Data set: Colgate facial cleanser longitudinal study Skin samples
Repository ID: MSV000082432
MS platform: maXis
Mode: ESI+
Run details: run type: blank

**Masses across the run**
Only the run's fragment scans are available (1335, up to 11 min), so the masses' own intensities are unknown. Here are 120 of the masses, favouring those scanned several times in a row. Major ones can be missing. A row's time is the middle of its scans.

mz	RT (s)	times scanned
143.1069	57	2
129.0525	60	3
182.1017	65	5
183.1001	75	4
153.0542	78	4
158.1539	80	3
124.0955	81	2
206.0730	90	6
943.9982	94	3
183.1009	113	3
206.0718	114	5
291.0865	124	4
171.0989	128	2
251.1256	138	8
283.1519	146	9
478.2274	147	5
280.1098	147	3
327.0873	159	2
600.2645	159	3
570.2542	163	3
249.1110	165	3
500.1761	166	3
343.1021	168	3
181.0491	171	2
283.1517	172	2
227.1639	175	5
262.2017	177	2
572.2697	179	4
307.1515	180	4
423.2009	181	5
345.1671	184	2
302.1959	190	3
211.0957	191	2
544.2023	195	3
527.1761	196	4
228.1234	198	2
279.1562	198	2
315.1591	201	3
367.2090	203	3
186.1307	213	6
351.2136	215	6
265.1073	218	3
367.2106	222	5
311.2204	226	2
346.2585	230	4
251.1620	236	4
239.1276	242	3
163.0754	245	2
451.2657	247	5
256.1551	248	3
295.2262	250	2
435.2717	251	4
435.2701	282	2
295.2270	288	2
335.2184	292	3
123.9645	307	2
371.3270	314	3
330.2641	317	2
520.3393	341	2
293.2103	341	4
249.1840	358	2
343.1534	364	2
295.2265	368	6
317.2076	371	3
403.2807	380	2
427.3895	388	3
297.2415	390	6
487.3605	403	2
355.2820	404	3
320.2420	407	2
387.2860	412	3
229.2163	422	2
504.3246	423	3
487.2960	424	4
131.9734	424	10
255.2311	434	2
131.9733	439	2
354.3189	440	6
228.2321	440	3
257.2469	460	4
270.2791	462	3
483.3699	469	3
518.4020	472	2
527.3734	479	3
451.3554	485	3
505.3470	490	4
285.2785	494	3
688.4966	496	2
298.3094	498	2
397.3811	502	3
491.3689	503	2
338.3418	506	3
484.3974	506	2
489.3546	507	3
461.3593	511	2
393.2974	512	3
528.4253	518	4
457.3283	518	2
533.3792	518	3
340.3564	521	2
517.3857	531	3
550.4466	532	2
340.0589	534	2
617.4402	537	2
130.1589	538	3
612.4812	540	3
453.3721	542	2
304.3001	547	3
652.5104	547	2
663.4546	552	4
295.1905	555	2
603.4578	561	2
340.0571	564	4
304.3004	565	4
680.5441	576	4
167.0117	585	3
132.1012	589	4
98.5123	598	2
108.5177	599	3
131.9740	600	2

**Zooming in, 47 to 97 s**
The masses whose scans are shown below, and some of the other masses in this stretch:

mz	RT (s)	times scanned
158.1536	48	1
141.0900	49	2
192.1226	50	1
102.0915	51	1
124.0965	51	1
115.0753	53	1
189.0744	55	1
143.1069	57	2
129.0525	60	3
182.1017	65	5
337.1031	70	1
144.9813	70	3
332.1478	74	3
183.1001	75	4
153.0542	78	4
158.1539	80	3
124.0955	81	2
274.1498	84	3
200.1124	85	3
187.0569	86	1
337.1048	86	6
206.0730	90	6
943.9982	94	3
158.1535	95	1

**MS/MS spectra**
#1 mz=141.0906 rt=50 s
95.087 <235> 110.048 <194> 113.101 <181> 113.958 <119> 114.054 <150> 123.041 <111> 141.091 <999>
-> Tentative composition C8H13O2+.

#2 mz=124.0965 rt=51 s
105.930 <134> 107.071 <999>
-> Tentative composition C4H14NO3+.
Assigned peaks:
  107.071 = C4H11O3+ (NH3 lost)
Ranked candidates for C4H10O3 [M+NH4]+:
  0.13 Diethylene glycol, OCCOCCO
  0.87 not listed

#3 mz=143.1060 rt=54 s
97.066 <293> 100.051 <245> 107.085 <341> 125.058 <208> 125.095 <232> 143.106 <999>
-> Ion C8H15O2+, likely [M+H]+ of C8H14O2; structure open.
Assigned peaks:
  97.066 = C6H9O+ (C2H6O lost)
  107.085 = C8H11+ (2 H2O lost)
  125.095 = C8H13O+ (H2O lost)
  143.106 = C8H15O2+ (precursor)
Ranked candidates:
  0.14 (4-methyl-7-oxabicyclo[2.2.1]heptan-1-yl)methanol, CC12CCC(CO)(CC1)O2 as [M+H]+
  0.10 Rengyol, OCCC1(O)CCC(O)CC1 as [M+H-H2O]+
  0.06 CC12CC(CO)C(CO1)C2 as [M+H]+
  0.70 not listed

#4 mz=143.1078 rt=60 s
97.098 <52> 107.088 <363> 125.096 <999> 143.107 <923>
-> Ion C8H15O2+, likely [M+H]+ of C8H14O2; structure open.
Assigned peaks:
  125.096 = C8H13O+ (H2O lost)
  143.107 = C8H15O2+ (precursor)
Ranked candidates for C8H14O2 [M+H]+:
  0.14 gamma-Octanolactone, CCCCC1CCC(=O)O1
  0.05 Octane-2,3-dione, CCCCCC(=O)C(C)=O
  0.03 2,2,5,5-tetramethyloxolan-3-one, CC1(C)CC(=O)C(C)(C)O1
  0.78 not listed

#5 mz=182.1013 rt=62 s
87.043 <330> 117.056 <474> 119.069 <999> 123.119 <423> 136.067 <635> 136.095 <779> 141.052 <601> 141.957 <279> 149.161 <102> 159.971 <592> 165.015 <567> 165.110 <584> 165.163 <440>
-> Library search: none. No confident formula. Mass differences fit CH2O2 to 136.095.

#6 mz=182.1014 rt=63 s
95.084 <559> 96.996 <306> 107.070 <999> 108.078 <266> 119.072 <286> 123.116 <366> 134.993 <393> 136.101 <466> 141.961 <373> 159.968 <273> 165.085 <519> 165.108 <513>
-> Tentative composition C6H16NO5+. This ion alone may not settle the call. Some main peaks are unassigned, so the spectrum may be mixed.

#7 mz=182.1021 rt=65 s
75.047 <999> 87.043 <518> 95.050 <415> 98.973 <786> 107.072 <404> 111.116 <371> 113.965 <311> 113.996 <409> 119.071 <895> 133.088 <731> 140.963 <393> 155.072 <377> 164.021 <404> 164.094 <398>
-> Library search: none. No confident formula.

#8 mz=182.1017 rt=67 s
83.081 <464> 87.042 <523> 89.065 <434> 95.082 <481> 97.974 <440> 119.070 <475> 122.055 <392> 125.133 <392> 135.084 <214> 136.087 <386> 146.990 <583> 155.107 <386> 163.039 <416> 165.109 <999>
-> Tentative composition C6H16NO5+. This ion alone may not settle the call. Some main peaks are unassigned, so the spectrum may be mixed.

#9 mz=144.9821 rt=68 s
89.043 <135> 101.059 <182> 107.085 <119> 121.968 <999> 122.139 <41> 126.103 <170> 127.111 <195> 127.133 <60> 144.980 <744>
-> Tentative composition C2H7ClO3P+. This scan alone may not settle the call. Some main peaks are unassigned, so the spectrum may be mixed.

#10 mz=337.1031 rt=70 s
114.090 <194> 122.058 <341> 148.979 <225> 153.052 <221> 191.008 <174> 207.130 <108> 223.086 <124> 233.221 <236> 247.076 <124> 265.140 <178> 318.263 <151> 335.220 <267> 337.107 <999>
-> Tentative composition C18H18NaO5+. This ion alone may not settle the call.

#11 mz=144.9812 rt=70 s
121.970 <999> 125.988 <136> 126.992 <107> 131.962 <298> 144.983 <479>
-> Tentative composition C2H7ClO3P+. Some main peaks are unassigned, so the spectrum may be mixed.

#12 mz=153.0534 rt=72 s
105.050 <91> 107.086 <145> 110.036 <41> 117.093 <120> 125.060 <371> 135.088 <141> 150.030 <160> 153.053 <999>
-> Ion formula C8H9O3+; adduct and structure open. This scan alone may not settle the call.

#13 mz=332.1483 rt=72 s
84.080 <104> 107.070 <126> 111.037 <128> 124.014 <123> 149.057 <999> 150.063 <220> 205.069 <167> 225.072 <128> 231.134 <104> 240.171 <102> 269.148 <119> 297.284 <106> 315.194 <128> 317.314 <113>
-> Tentative composition C18H22NO5+. This scan alone may not settle the call. Some main peaks are unassigned, so the spectrum may be mixed.

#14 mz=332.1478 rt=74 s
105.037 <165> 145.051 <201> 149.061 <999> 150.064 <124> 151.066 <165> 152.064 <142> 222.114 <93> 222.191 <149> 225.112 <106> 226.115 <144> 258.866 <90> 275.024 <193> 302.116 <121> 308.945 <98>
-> Tentative composition C18H22NO5+. This scan alone may not settle the call.

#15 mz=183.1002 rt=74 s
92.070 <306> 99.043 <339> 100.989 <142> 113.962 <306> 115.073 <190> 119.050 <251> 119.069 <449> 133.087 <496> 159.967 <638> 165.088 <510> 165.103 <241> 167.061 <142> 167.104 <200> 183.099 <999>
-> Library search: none. No confident formula.

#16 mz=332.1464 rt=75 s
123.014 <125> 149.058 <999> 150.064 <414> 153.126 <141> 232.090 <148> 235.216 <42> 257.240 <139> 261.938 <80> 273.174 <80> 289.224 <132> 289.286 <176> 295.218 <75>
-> Tentative composition C18H22NO5+. This scan alone may not settle the call. Some main peaks are unassigned, so the spectrum may be mixed.

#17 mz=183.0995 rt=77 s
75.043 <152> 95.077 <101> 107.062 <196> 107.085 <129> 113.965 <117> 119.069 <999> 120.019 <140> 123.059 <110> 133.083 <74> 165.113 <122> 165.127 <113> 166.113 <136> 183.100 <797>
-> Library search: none. No confident formula. Low-mass fragments fit 119.069 C5H11O3+, 75.043 C3H7O2+.

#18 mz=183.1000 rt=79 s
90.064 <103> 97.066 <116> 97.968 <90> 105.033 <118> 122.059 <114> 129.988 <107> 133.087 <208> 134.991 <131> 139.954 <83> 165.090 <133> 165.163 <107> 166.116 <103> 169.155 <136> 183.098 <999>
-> Tentative composition C6H11N6O+. This scan alone may not settle the call.

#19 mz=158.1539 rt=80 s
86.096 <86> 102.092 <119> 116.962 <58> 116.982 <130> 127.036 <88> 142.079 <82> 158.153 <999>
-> Tentative composition C9H20NO+.

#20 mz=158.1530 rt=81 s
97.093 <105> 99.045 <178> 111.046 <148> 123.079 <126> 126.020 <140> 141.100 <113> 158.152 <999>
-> Tentative composition C9H20NO+. This scan alone may not settle the call.

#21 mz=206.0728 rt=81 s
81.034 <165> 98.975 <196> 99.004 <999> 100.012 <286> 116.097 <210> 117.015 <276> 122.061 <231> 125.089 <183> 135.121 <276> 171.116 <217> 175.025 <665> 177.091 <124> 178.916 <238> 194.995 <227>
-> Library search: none. No confident formula.

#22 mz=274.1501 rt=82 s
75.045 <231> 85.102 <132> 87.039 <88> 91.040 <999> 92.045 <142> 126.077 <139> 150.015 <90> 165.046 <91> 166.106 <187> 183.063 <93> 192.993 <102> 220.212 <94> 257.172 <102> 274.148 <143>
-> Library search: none. No confident formula. Low-mass fragments fit 75.045 C3H7O2+.

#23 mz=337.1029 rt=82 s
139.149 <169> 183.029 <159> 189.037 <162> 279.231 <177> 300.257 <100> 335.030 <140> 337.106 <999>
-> Tentative composition C18H18NaO5+. This ion alone may not settle the call.

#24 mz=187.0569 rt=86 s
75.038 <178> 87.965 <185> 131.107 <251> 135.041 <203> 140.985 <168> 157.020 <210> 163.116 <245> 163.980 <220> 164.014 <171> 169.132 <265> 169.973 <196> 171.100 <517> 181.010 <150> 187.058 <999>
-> Tentative composition C6H12NaO5+. This ion alone may not settle the call. Some main peaks are unassigned, so the spectrum may be mixed.

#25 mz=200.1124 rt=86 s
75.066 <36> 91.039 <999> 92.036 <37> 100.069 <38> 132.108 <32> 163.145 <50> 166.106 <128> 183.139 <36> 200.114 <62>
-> Ion C6H18NO6+, likely [M+NH4]+ of C6H14O6; structure open. This scan alone may not settle the call.
Assigned peaks:
  91.039 = C3H7O3+
  200.114 = C6H18NO6+ (precursor)

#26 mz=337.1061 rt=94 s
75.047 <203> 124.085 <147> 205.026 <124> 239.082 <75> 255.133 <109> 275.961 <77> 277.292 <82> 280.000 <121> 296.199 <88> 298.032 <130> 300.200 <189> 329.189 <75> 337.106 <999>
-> Tentative composition C18H18NaO5+. This ion alone may not settle the call.

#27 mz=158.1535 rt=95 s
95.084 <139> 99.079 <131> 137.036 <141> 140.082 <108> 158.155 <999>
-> Ion formula C9H20NO+; adduct and structure open.

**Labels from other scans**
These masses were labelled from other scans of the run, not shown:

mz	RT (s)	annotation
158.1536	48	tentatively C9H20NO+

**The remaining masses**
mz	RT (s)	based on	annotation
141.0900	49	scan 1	tentatively C8H13O2+
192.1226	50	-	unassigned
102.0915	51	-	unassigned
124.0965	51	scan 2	tentatively C4H14NO3+
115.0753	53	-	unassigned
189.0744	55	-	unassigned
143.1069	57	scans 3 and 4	probably C8H14O2 [M+H]+
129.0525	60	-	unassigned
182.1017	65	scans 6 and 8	tentatively C6H16NO5+ (the spectrum may be mixed)
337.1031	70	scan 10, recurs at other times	tentatively C18H18NaO5+ (perhaps background, or a peak's tail)
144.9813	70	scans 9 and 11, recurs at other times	tentatively C2H7ClO3P+ (the spectrum may be mixed) (perhaps background, or a peak's tail)
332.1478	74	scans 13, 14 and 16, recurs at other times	tentatively C18H22NO5+ (the spectrum may be mixed) (perhaps background, or a peak's tail)
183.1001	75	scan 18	tentatively C6H11N6O+
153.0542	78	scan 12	probably C8H9O3+
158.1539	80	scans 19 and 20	tentatively C9H20NO+
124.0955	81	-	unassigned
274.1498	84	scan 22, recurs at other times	unassigned (perhaps background, or a peak's tail)
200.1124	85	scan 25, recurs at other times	probably C6H14O6 [M+NH4]+ (perhaps background, or a peak's tail)
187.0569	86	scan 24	tentatively C6H12NaO5+ (the spectrum may be mixed)
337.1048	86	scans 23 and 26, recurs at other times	tentatively C18H18NaO5+ (perhaps background, or a peak's tail)
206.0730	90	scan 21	unassigned
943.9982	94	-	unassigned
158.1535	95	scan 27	probably C9H20NO+